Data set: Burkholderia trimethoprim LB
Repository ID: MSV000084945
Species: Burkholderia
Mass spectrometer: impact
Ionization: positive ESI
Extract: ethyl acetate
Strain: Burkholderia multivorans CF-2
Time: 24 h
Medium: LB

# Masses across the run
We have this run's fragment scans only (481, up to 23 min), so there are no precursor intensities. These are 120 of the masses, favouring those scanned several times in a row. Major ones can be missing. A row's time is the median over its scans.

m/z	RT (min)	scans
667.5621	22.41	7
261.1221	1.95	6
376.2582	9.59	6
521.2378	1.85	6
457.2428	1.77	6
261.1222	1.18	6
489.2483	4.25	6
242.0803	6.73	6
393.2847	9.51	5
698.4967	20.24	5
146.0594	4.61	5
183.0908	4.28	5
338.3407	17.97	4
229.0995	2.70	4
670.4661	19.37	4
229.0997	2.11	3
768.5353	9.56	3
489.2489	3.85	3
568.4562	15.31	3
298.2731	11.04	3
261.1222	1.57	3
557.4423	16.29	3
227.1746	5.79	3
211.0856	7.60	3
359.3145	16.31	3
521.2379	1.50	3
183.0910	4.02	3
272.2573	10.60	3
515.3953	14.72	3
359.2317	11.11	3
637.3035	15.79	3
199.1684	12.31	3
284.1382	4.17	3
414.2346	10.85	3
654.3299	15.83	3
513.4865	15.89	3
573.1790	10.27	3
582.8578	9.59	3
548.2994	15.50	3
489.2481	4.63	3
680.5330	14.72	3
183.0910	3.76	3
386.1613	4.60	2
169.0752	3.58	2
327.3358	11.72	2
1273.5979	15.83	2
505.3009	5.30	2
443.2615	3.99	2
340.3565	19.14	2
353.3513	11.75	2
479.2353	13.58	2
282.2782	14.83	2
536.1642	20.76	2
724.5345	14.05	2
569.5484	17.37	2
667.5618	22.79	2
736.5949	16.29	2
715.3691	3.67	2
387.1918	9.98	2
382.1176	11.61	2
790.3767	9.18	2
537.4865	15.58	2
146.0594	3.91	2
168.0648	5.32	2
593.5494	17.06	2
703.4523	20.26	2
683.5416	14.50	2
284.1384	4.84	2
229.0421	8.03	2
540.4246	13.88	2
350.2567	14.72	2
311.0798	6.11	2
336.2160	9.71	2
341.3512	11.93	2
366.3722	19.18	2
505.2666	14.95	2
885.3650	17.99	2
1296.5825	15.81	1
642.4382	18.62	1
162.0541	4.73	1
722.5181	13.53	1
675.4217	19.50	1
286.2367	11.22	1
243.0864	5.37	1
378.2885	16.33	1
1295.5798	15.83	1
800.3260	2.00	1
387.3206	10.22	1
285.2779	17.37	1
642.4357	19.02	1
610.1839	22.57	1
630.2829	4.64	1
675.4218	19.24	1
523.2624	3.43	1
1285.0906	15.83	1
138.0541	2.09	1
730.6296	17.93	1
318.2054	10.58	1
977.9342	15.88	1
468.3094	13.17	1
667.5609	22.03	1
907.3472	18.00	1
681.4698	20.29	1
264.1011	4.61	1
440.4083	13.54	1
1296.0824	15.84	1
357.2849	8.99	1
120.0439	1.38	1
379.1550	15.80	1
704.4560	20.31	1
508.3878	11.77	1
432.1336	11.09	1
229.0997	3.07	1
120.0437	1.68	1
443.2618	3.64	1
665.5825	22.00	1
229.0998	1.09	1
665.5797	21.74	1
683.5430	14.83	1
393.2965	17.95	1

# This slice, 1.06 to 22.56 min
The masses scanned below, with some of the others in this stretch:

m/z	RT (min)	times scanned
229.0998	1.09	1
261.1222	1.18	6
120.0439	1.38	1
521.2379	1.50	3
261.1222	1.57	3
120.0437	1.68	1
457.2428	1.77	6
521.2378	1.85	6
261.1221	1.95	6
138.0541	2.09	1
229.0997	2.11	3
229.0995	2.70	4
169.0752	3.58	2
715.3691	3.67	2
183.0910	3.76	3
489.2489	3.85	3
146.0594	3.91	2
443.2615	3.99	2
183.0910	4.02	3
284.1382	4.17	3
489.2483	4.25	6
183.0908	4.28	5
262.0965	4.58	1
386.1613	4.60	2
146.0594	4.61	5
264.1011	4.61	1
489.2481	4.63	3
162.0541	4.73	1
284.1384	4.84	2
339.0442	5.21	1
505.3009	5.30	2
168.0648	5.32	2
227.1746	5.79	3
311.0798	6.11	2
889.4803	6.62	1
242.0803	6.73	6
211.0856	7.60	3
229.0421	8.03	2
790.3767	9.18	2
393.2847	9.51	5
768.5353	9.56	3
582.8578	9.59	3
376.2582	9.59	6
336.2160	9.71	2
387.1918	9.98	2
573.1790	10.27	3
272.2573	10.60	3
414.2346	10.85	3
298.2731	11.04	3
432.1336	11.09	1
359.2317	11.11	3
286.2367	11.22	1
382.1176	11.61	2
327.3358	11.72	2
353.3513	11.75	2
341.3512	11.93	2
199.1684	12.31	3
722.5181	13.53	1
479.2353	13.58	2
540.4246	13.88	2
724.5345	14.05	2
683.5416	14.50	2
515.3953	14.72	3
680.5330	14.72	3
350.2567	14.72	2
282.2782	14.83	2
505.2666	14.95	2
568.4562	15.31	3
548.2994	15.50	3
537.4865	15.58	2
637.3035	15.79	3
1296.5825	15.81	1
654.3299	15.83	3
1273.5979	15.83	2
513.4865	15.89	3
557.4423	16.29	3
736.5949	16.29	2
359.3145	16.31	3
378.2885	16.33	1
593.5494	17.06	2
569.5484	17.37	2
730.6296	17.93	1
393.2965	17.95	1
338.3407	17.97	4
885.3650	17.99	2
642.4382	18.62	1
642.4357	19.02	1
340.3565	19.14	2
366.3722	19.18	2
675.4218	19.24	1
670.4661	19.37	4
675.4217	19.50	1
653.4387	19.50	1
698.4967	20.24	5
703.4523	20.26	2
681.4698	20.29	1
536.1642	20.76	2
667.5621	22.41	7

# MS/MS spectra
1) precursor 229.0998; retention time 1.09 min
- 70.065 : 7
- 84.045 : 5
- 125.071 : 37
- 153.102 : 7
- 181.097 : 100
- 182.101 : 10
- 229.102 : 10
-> [M+H]+ of C10H16N2O2S; a weak lead is cyclo(methionylpropyl), CSCCC1NC(=O)C2CCCN2C1=O or something close to it.
Peak assignments:
70.065 = C4H8N+
84.045 = C4H6NO+
125.071 = C6H9N2O+
153.102 = C8H13N2O+ loss of C2H4OS
181.097 = C9H13N2O2+ loss of CH4S
229.102 = C10H17N2O2S+ precursor

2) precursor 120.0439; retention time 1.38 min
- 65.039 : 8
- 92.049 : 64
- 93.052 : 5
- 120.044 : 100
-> [M+H-H2O]+ of C7H7NO2; probably 2-Aminobenzoic acid, Nc1ccccc1C(=O)O or a near isomer.
Peak assignments:
65.039 = C5H5+ loss of C2HNO
92.049 = C6H6N+ loss of CO
120.044 = C7H6NO+ precursor
Possible structures for C7H7NO2 [M+H-H2O]+ (probability):
2-Aminobenzoic acid, Nc1ccccc1C(=O)O: 47%
other: 53%

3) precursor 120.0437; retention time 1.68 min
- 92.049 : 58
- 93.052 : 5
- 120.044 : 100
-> Likely 2-Aminobenzoic acid, Nc1ccccc1C(=O)O (C7H7NO2, [M+H-H2O]+).
Peak assignments:
92.049 = C6H6N+ loss of CO
120.044 = C7H6NO+ precursor
Possible structures for C7H7NO2 [M+H-H2O]+ (probability):
2-Aminobenzoic acid, Nc1ccccc1C(=O)O: 73%
other: 27%

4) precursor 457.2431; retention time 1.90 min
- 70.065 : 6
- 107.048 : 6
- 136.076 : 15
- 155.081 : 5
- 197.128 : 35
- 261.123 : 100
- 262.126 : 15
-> [M+H]+ of C24H32N4O5; a weak lead is Mabetailiamide, CC(C)C1NC(=O)C2CCCN2C(=O)C(Cc2ccc(O)cc2)NC(=O)C2CCCN2C1=O or something close to it. Likely class: Carboxylic acids and derivatives.
Peak assignments:
70.065 = C4H8N+
107.048 = C7H7O+
136.076 = C8H10NO+
155.081 = C7H11N2O2+
197.128 = C10H17N2O2+
261.123 = C14H17N2O3+

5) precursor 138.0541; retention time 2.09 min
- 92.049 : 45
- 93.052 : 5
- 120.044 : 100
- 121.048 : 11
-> Ion formula C7H8NO2+; adduct and structure open.
Peak assignments:
92.049 = C6H6N+ loss of CH2O2
120.044 = C7H6NO+ loss of H2O

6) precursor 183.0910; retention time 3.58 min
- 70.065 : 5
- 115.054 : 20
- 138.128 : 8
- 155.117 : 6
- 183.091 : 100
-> Ion C12H11N2+, likely [M+H]+ of C12H10N2; structure open.
Peak assignments:
115.054 = C9H7+ loss of C3H4N2
183.091 = C12H11N2+ precursor
Possible structures for C12H10N2 [M+H]+ (probability):
Harman, Cc1nccc2c1[nH]c1ccccc12: 24%
other: 76%

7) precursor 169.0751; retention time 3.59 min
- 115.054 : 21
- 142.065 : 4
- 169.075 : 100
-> Tentatively Norharman, c1ccc2c(c1)[nH]c1cnccc12 (C11H8N2, [M+H]+). Likely class: Indoles and derivatives.
Peak assignments:
115.054 = C9H7+ loss of C2H2N2
142.065 = C10H8N+ loss of HCN
169.075 = C11H9N2+ precursor
Possible structures for C11H8N2 [M+H]+ (probability):
Norharman, c1ccc2c(c1)[nH]c1cnccc12: 54%
5-Carboline, c1ccc2c(c1)[nH]c1ccncc12: 4%
other: 42%

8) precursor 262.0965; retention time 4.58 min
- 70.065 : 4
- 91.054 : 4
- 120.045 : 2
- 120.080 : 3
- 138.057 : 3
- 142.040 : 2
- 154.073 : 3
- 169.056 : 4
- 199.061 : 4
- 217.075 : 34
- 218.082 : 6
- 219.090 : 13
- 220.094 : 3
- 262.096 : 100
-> Ion C16H12N3O+, likely [M+H]+ of C16H11N3O; structure open.
Peak assignments:
91.054 = C7H7+
217.075 = C15H9N2+ loss of CH3NO
219.090 = C15H11N2+ loss of HNCO
262.096 = C16H12N3O+ precursor
Possible structures for C16H11N3O [M+H]+ (probability):
10H-indolo[3,2-b]quinoline-11-carboxamide, NC(=O)c1c2ccccc2nc2c1[nH]c1ccccc12: 49%
5-cyanobenzo[b][1]benzazepine-11-carboxamide, N#CC1=Cc2ccccc2N(C(N)=O)c2ccccc21: 3%
other: 48%

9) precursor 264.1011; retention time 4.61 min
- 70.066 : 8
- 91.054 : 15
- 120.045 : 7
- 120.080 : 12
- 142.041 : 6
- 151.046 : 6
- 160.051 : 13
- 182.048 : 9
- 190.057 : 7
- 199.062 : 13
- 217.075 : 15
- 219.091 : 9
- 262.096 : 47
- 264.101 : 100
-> Fragments with one fitting formula: 91.054 C7H7+, 70.066 C4H8N+.

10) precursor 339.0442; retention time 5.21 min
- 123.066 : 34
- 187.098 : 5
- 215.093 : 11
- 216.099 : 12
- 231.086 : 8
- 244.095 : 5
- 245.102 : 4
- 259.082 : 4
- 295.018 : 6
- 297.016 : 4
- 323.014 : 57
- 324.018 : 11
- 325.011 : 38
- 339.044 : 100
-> Likely Brodimoprim, COc1cc(Cc2cnc(N)nc2N)cc(OC)c1Br (C13H15BrN4O2, [M+H]+). Likely class: Phenol ethers.
Peak assignments:
123.066 = C5H7N4+
216.099 = C11H12N4O+•
231.086 = C11H11N4O2+
245.102 = C12H13N4O2+ loss of CH3Br
295.018 = C11H12BrN4O+ loss of C2H4O
323.014 = C12H12BrN4O2+ loss of CH4
339.044 = C13H16BrN4O2+ precursor
Possible structures for C13H15BrN4O2 [M+H]+ (probability):
Brodimoprim, COc1cc(Cc2cnc(N)nc2N)cc(OC)c1Br: 78%
COc1cc(Cc2cnc(N)nc2N)cc(Br)c1OC: 12%
other: 10%

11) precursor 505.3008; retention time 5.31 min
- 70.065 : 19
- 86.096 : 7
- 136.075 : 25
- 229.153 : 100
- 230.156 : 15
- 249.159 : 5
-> [M+H]+ of C26H40N4O6; a weak lead is CCC(C)C(NC(=O)C1CCCN1C(=O)C(NC(=O)C(N)Cc1ccc(O)cc1)C(C)CC)C(=O)O or something close to it.
Peak assignments:
70.065 = C4H8N+
86.096 = C5H12N+
136.075 = C8H10NO+
229.153 = C11H21N2O3+
249.159 = C14H21N2O2+

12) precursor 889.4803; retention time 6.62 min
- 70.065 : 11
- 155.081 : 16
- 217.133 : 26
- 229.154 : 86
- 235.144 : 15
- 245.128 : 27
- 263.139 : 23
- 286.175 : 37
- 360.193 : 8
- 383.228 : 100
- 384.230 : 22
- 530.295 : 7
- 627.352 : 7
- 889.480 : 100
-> [M+H]+ of C46H64N8O10; a weak lead is CCC(C)C(NC(=O)C1CCCN1C(=O)CNC(=O)C1CCCN1C(=O)C(Cc1ccccc1)NC(=O)C1CCCN1C(=O)C(Cc1ccc(O)cc1)NC(=O)C(N)C(C)C)C(=O)O or something close to it. Likely class: Carboxylic acids and derivatives.
Peak assignments:
70.065 = C4H8N+
155.081 = C7H11N2O2+
217.133 = C13H17N2O+
229.154 = C11H21N2O3+
235.144 = C13H19N2O2+
245.128 = C14H17N2O2+
263.139 = C14H19N2O3+
286.175 = C13H24N3O4+
889.480 = C46H65N8O10+ precursor
Possible structures for C46H64N8O10 [M+H]+ (probability):
CCC(C)C(NC(=O)C1CCCN1C(=O)CNC(=O)C1CCCN1C(=O)C(Cc1ccccc1)NC(=O)C1CCCN1C(=O)C(Cc1ccc(O)cc1)NC(=O)C(N)C(C)C)C(=O)O: 38%
other: 62%

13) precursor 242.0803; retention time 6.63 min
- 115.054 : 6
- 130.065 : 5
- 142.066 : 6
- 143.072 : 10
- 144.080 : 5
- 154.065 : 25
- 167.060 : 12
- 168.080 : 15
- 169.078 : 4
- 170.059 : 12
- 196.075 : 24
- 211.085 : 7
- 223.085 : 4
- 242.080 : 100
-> Ion C14H12NO3+, likely [M+H]+ of C14H11NO3; structure open.
Peak assignments:
115.054 = C9H7+
130.065 = C9H8N+
142.066 = C10H8N+
143.072 = C10H9N+•
144.080 = C10H10N+ loss of C4H2O3
154.065 = C11H8N+ loss of C3H4O3
168.080 = C12H10N+ loss of C2H2O3
170.059 = C11H8NO+ loss of C3H4O2
196.075 = C13H10NO+ loss of CH2O2
242.080 = C14H12NO3+ precursor

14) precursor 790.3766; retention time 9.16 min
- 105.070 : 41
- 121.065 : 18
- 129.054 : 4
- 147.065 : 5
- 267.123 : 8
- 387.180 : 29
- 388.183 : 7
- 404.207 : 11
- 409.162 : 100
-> Ion C44H56NO12+, likely [2M+NH4]+ of C22H26O6; structure open. This ion alone may not settle the call.
Peak assignments:
105.070 = C8H9+
121.065 = C8H9O+
129.054 = C6H9O3+
147.065 = C6H11O4+
267.123 = C14H19O5+
387.180 = C22H27O6+
404.207 = C22H30NO6+
409.162 = C24H25O6+

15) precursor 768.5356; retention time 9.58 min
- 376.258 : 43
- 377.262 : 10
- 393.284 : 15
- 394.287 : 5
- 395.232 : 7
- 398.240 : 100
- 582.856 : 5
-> Tentatively CC(C)(C)C(=O)Nc1cc(NC(=O)C(C)(C)C)cc(NC(=O)C(C)(C)C)c1 (C21H33N3O3, [2M+NH4]+). This ion alone may not settle the call.
Peak assignments:
376.258 = C21H34N3O3+
393.284 = C21H37N4O3+
395.232 = C24H31N2O3+
398.240 = C18H32N5O5+

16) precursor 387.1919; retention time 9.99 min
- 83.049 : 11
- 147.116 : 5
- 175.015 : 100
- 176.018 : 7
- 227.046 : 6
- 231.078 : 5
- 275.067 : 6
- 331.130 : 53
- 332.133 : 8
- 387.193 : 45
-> Ranked ion formulas (unconfirmed): C19H32O6P+ 0.49. Precursor loses C4H8 to 331.130. Fragments with one fitting formula: 83.049 C5H7O+.

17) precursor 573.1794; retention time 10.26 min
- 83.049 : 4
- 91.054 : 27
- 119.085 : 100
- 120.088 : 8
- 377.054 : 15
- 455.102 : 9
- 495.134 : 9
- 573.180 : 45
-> Fragments with one fitting formula: 119.085 C9H11+, 91.054 C7H7+.

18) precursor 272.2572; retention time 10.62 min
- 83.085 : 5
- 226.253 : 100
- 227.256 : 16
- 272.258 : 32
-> [M+H]+ of C16H33NO2; a weak lead is 2-aminohexadecanoic acid, CCCCCCCCCCCCCCC(N)C(=O)O or something close to it. Likely class: Carboxylic acids and derivatives.
Peak assignments:
83.085 = C6H11+
226.253 = C15H32N+ loss of CH2O2
272.258 = C16H34NO2+ precursor

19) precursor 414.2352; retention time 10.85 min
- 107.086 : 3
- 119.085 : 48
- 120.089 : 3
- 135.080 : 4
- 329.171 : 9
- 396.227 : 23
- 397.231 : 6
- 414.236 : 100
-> Fragments with one fitting formula: 135.080 C9H11O+, 119.085 C9H11+, 107.086 C8H11+.

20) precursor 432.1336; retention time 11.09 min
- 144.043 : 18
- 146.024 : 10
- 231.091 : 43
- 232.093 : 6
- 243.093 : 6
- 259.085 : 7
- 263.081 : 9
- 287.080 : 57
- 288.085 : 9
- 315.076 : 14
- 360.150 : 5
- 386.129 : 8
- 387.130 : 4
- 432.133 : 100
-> Ranked ion formulas (unconfirmed): C22H23N3NaO3S+ 0.26. Precursor loses CH2O2 to 386.129.

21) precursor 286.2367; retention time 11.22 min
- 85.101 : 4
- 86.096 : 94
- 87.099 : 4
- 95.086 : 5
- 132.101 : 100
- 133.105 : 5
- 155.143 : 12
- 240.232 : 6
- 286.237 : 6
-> [M+H]+ of C16H31NO3; a weak lead is 2-(decanoylamino)hexanoic acid, CCCCCCCCCC(=O)NC(CCCC)C(=O)O or something close to it. Likely class: Carboxylic acids and derivatives.
Peak assignments:
85.101 = C6H13+
86.096 = C5H12N+
95.086 = C7H11+
132.101 = C6H14NO2+
155.143 = C10H19O+
240.232 = C15H30NO+ loss of CH2O2
286.237 = C16H32NO3+ precursor

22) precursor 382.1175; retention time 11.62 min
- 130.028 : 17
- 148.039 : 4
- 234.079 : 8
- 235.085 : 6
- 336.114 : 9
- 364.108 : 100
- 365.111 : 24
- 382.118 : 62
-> Ion C23H16N3O3+, likely [M+H]+ of C23H15N3O3; structure open.
Peak assignments:
148.039 = C8H6NO2+
235.085 = C15H11N2O+
336.114 = C22H14N3O+ loss of CH2O2
364.108 = C23H14N3O2+ loss of H2O
382.118 = C23H16N3O3+ precursor

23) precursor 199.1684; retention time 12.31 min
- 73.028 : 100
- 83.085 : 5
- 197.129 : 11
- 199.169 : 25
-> Probably FA 12:1, C12H22O2, as [M+H]+.
Peak assignments:
73.028 = C3H5O2+
83.085 = C6H11+
199.169 = C12H23O2+ precursor

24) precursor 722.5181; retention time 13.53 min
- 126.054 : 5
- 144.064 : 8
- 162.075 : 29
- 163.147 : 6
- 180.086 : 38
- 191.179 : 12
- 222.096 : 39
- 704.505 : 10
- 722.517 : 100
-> Ion C41H72NO9+, likely [M+H]+ of C41H71NO9; structure open.
Peak assignments:
126.054 = C6H8NO2+
144.064 = C6H10NO3+
162.075 = C6H12NO4+
163.147 = C12H19+
180.086 = C6H14NO5+
191.179 = C14H23+
222.096 = C8H16NO6+
704.505 = C41H70NO8+ loss of H2O
722.517 = C41H72NO9+ precursor
Possible structures for C41H71NO9 [M+H]+ (probability):
CC(CC(O)C(O)C(O)C(O)COC1C(N)C(O)C(O)C1(O)CO)C1CCC2(C)C1CCC1(C)C2CCC2C3(C)CCCC(C)(C)C3C=CC21C (in silico): 17%
other: 83%

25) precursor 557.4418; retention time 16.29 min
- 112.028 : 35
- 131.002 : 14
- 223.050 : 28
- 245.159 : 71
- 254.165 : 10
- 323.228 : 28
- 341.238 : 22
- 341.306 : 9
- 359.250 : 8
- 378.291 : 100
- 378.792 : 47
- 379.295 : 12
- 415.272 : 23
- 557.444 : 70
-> Unassigned.

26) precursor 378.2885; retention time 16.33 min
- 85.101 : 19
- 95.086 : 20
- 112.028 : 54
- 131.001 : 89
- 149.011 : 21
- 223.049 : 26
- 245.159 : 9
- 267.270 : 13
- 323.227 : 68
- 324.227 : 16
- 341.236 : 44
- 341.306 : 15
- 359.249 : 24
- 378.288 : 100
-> Fragments with one fitting formula: 95.086 C7H11+, 85.101 C6H13+.

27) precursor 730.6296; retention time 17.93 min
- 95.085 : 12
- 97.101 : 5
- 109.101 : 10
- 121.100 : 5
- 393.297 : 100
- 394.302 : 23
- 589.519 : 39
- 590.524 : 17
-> Fragments with one fitting formula: 121.100 C9H13+, 109.101 C8H13+, 95.085 C7H11+.

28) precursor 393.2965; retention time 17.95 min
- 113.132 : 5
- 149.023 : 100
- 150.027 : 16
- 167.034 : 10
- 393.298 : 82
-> Ion C22H42NaO4+, likely [M+Na]+ of C22H42O4; structure open.

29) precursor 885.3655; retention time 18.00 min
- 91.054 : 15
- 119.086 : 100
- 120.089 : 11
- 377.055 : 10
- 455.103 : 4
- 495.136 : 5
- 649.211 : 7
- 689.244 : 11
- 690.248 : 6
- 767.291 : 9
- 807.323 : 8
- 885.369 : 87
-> Tentatively CC(C)(c1ccccc1)c1ccc(OP2(=O)OCC3(CO2)COP(=O)(Oc2ccc(C(C)(C)c4ccccc4)cc2C(C)(C)c2ccccc2)OC3)c(C(C)(C)c2ccccc2)c1 (C53H58O8P2, [M+H]+). A better scan would help confirm this.
Peak assignments:
91.054 = C7H7+
119.086 = C9H11+
689.244 = C45H38O5P+
885.369 = C53H59O8P2+ precursor
Possible structures for C53H58O8P2 [M+H]+ (probability):
CC(C)(c1ccccc1)c1ccc(OP2(=O)OCC3(CO2)COP(=O)(Oc2ccc(C(C)(C)c4ccccc4)cc2C(C)(C)c2ccccc2)OC3)c(C(C)(C)c2ccccc2)c1: 52%
other: 48%

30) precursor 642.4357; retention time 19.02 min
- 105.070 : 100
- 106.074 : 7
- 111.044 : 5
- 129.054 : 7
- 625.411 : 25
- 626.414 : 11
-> Tentative composition C38H60NO7+.
Peak assignments:
105.070 = C8H9+
111.044 = C6H7O2+
129.054 = C6H9O3+
625.411 = C38H57O7+ loss of NH3
Possible structures for C38H56O7 [M+NH4]+ (probability):
CCCCCCCCCCCCCCCC(=O)OCC(O)C1OC(c2ccc(C)cc2)OC2COC(c3ccc(C)cc3)OC21 (in silico): 16%
other: 84%

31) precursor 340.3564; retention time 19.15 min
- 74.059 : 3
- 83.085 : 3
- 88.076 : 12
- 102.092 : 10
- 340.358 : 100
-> [M+H]+ of C22H45NO; a weak lead is Docosanamide, CCCCCCCCCCCCCCCCCCCCCC(N)=O or something close to it. Likely class: Fatty Acyls.
Peak assignments:
74.059 = C3H8NO+
83.085 = C6H11+
88.076 = C4H10NO+
102.092 = C5H12NO+
340.358 = C22H46NO+ precursor

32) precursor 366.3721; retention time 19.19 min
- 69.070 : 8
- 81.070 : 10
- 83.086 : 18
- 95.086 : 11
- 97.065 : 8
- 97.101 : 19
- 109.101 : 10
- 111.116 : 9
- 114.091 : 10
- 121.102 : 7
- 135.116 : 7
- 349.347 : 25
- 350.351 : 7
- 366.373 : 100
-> Ion C24H48NO+, likely [M+H]+ of C24H47NO; structure open.
Peak assignments:
69.070 = C5H9+
81.070 = C6H9+
83.086 = C6H11+
95.086 = C7H11+
97.065 = C6H9O+
97.101 = C7H13+
109.101 = C8H13+
111.116 = C8H15+
114.091 = C6H12NO+
121.102 = C9H13+
135.116 = C10H15+
349.347 = C24H45O+ loss of NH3
366.373 = C24H48NO+ precursor

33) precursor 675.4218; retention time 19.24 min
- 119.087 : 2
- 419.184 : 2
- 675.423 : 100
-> Tentative composition C40H60NaO7+. This ion alone may not settle the call.

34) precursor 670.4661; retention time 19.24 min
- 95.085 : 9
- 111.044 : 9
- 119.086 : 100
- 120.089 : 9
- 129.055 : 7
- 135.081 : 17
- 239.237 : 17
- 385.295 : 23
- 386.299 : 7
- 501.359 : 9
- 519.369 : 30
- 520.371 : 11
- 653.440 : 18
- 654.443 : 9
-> Tentative composition C40H64NO7+.
Peak assignments:
95.085 = C7H11+
111.044 = C6H7O2+
119.086 = C9H11+
129.055 = C6H9O3+
239.237 = C16H31O+
385.295 = C22H41O5+
519.369 = C31H51O6+
653.440 = C40H61O7+ loss of NH3
Possible structures for C40H60O7 [M+NH4]+ (probability):
CCCCCCCCCCCCCCCC(=O)OCC(O)C1OC(c2ccc(C)c(C)c2)OC2COC(c3ccc(C)c(C)c3)OC21 (in silico): 11%
CCCCCCCCCCCCCCCC(=O)OC(CO)C1OC(c2ccc(C)c(C)c2)OC2COC(c3ccc(C)c(C)c3)OC21 (in silico): 3%
other: 86%

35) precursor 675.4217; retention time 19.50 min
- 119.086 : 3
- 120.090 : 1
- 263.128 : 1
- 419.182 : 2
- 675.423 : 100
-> Ion C40H60NaO7+, likely [M+Na]+ of C40H60O7; structure open.
Peak assignments:
119.086 = C9H11+
263.128 = C15H19O4+
419.182 = C24H28NaO5+
675.423 = C40H60NaO7+ precursor
Possible structures for C40H60O7 [M+Na]+ (probability):
CCCCCCCCCCCCCCCC(=O)OCC(O)C1OC(c2ccc(C)c(C)c2)OC2COC(c3ccc(C)c(C)c3)OC21 (in silico): 7%
CCCCCCCCCCCCCCCC(=O)OCC(O)C1OC(c2ccc(CC)cc2)OC2COC(c3ccc(CC)cc3)OC21 (in silico): 4%
CCCCCCCCCCCCCCCC(=O)OC(CO)C1OC(c2ccc(C)c(C)c2)OC2COC(c3ccc(C)c(C)c3)OC21 (in silico): 3%
other: 86%

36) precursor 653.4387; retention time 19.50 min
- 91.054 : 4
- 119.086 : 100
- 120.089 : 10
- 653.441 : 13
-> Elutes with scan 35, and the two masses fit one molecule, C40H60O7, as [M+Na]+ there and [M+H]+ here. The ion is then C40H61O7+.
Peak assignments:
91.054 = C7H7+
119.086 = C9H11+
653.441 = C40H61O7+ precursor

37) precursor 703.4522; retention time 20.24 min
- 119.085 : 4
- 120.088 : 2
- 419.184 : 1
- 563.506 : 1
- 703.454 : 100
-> Tentative composition C42H64NaO7+. A better scan would help confirm this.

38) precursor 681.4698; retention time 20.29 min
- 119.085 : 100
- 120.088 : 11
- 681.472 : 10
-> Tentative composition C42H65O7+. This ion alone may not settle the call.
Peak assignments:
119.085 = C9H11+
681.472 = C42H65O7+ precursor

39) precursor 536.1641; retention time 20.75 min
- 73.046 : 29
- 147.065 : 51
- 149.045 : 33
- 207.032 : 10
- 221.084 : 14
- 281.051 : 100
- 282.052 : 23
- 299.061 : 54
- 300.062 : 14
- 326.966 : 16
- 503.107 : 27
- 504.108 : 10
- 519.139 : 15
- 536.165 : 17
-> Precursor loses NH3 to 519.139.

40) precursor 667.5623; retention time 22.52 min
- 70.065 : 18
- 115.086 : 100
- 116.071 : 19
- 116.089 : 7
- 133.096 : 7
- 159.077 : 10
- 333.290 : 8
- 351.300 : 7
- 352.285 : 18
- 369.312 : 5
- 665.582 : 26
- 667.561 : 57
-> Ion C39H75N2O6+, likely [M+H]+ of C39H74N2O6; structure open. Likely class: Carboxylic acids and derivatives.
Peak assignments:
70.065 = C4H8N+
115.086 = C5H11N2O+
116.071 = C5H10NO2+
133.096 = C5H13N2O2+
333.290 = C21H37N2O+
351.300 = C21H39N2O2+
352.285 = C21H38NO3+
369.312 = C21H41N2O3+
667.561 = C39H75N2O6+ precursor
Possible structures for C39H74N2O6 [M+H]+ (probability):
CCCCCCC=CCCCCCCCC(O)CC(=O)OC(CCCCCCCCCCCCC)CC(=O)NC(CCCN)C(=O)O (in silico): 11%
other: 89%

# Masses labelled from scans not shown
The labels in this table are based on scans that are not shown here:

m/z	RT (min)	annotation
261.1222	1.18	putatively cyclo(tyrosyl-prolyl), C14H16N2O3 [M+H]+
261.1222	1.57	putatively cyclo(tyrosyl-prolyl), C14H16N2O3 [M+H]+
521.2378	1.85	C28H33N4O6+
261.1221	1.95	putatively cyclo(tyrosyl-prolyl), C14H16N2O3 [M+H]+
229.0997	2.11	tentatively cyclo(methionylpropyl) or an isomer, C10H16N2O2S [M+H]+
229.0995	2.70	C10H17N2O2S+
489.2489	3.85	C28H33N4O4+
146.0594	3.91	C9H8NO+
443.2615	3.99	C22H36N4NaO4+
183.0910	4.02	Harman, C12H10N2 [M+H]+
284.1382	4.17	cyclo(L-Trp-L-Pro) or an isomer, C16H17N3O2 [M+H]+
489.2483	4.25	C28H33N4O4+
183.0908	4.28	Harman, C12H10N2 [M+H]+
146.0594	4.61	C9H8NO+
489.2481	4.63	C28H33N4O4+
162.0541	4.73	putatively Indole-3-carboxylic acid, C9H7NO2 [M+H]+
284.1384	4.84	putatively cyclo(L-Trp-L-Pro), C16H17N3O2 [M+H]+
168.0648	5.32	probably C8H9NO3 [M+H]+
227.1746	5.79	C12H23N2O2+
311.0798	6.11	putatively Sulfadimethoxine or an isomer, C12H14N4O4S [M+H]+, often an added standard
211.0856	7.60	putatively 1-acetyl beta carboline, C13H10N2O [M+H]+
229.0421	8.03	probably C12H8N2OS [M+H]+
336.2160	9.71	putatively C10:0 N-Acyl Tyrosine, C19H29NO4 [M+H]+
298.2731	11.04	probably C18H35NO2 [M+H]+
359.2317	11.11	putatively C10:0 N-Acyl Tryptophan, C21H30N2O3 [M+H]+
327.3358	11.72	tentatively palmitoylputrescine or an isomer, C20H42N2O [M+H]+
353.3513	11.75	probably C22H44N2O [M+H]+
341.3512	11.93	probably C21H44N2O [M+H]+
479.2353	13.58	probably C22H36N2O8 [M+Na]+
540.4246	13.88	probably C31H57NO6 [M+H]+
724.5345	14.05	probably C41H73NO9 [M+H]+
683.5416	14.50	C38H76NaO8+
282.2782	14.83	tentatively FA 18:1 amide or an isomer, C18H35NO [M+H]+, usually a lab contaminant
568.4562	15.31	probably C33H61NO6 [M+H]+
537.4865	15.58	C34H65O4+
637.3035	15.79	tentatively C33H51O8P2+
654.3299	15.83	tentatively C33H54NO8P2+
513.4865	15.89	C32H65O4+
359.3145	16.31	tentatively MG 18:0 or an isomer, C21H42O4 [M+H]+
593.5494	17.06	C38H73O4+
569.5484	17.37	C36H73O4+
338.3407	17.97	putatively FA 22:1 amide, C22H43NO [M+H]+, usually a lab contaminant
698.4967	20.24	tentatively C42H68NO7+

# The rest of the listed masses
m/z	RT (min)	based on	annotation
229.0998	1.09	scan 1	tentatively cyclo(methionylpropyl) or an isomer, C10H16N2O2S [M+H]+
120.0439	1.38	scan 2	likely 2-Aminobenzoic acid or an isomer, C7H7NO2 [M+H-H2O]+
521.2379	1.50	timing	probably [2M+H]+ of the molecule that gives 261.1222 (putatively cyclo(tyrosyl-prolyl))
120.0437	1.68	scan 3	likely 2-Aminobenzoic acid, C7H7NO2 [M+H-H2O]+
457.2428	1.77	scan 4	tentatively Mabetailiamide or an isomer, C24H32N4O5 [M+H]+
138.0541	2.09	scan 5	C7H8NO2+
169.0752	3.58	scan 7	tentatively Norharman, C11H8N2 [M+H]+
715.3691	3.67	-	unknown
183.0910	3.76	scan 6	probably C12H10N2 [M+H]+
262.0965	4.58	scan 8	probably C16H11N3O [M+H]+
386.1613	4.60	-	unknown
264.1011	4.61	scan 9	unknown
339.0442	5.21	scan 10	likely Brodimoprim, C13H15BrN4O2 [M+H]+
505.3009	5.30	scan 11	tentatively CCC(C)C(NC(=O)C1CCCN1C(=O)C(NC(=O)C(N)Cc1ccc(O)cc1)C(C)CC)C(=O)O or an isomer, C26H40N4O6 [M+H]+
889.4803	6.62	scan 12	tentatively CCC(C)C(NC(=O)C1CCCN1C(=O)CNC(=O)C1CCCN1C(=O)C(Cc1ccccc1)NC(=O)C1CCCN1C(=O)C(Cc1ccc(O)cc1)NC(=O)C(N)C(C)C)C(=O)O or an isomer, C46H64N8O10 [M+H]+
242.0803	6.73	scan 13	probably C14H11NO3 [M+H]+
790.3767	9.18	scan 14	probably C22H26O6 [2M+NH4]+
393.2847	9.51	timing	probably [M+NH4]+ of the molecule that gives 768.5353 (C21H33N3O3), usually a lab contaminant
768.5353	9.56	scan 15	tentatively CC(C)(C)C(=O)Nc1cc(NC(=O)C(C)(C)C)cc(NC(=O)C(C)(C)C)c1, C21H33N3O3 [2M+NH4]+, usually a lab contaminant
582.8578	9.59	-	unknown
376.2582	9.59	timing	probably [M+H]+ of the molecule that gives 768.5353 (C21H33N3O3), usually a lab contaminant
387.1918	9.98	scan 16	unknown
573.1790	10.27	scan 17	unknown
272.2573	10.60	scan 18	tentatively 2-aminohexadecanoic acid or an isomer, C16H33NO2 [M+H]+
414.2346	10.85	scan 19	unknown
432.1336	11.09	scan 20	unknown
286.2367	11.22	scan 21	tentatively 2-(decanoylamino)hexanoic acid or an isomer, C16H31NO3 [M+H]+
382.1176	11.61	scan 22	probably C23H15N3O3 [M+H]+
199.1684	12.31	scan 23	likely FA 12:1, C12H22O2 [M+H]+
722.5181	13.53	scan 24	probably C41H71NO9 [M+H]+
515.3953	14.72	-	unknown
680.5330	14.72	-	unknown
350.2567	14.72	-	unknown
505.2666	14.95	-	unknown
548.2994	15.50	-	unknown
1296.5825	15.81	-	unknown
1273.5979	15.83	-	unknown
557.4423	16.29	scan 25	unknown
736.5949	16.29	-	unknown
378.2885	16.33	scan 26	unknown
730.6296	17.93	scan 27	unknown
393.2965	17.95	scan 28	probably C22H42O4 [M+Na]+
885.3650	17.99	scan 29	tentatively CC(C)(c1ccccc1)c1ccc(OP2(=O)OCC3(CO2)COP(=O)(Oc2ccc(C(C)(C)c4ccccc4)cc2C(C)(C)c2ccccc2)OC3)c(C(C)(C)c2ccccc2)c1, C53H58O8P2 [M+H]+, usually a lab contaminant
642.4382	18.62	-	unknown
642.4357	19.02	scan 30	tentatively C38H60NO7+
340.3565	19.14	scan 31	tentatively Docosanamide or an isomer, C22H45NO [M+H]+, usually a lab contaminant
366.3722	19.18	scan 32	probably C24H47NO [M+H]+
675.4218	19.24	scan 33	tentatively C40H60NaO7+
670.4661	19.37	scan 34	tentatively C40H64NO7+
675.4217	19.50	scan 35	probably C40H60O7 [M+Na]+
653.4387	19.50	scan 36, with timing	probably [M+H]+ of the molecule that gives 675.4217 (C40H60O7)
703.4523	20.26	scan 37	tentatively C42H64NaO7+
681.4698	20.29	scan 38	tentatively C42H65O7+
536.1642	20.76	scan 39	unknown
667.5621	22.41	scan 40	probably C39H74N2O6 [M+H]+

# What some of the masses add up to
- At 1.57 min, 2 masses probably come from one molecule, putatively cyclo(tyrosyl-prolyl) (C14H16N2O3): 261.1222 [M+H]+ and 521.2379 [2M+H]+.
- At 9.56 min, 3 masses probably come from one molecule, tentatively CC(C)(C)C(=O)Nc1cc(NC(=O)C(C)(C)C)cc(NC(=O)C(C)(C)C)c1 (C21H33N3O3), usually a lab contaminant: 768.5353 [2M+NH4]+, 376.2582 [M+H]+ and 393.2847 [M+NH4]+.
- At 19.50 min, 2 masses probably come from one molecule, C40H60O7: 675.4217 [M+Na]+ and 653.4387 [M+H]+.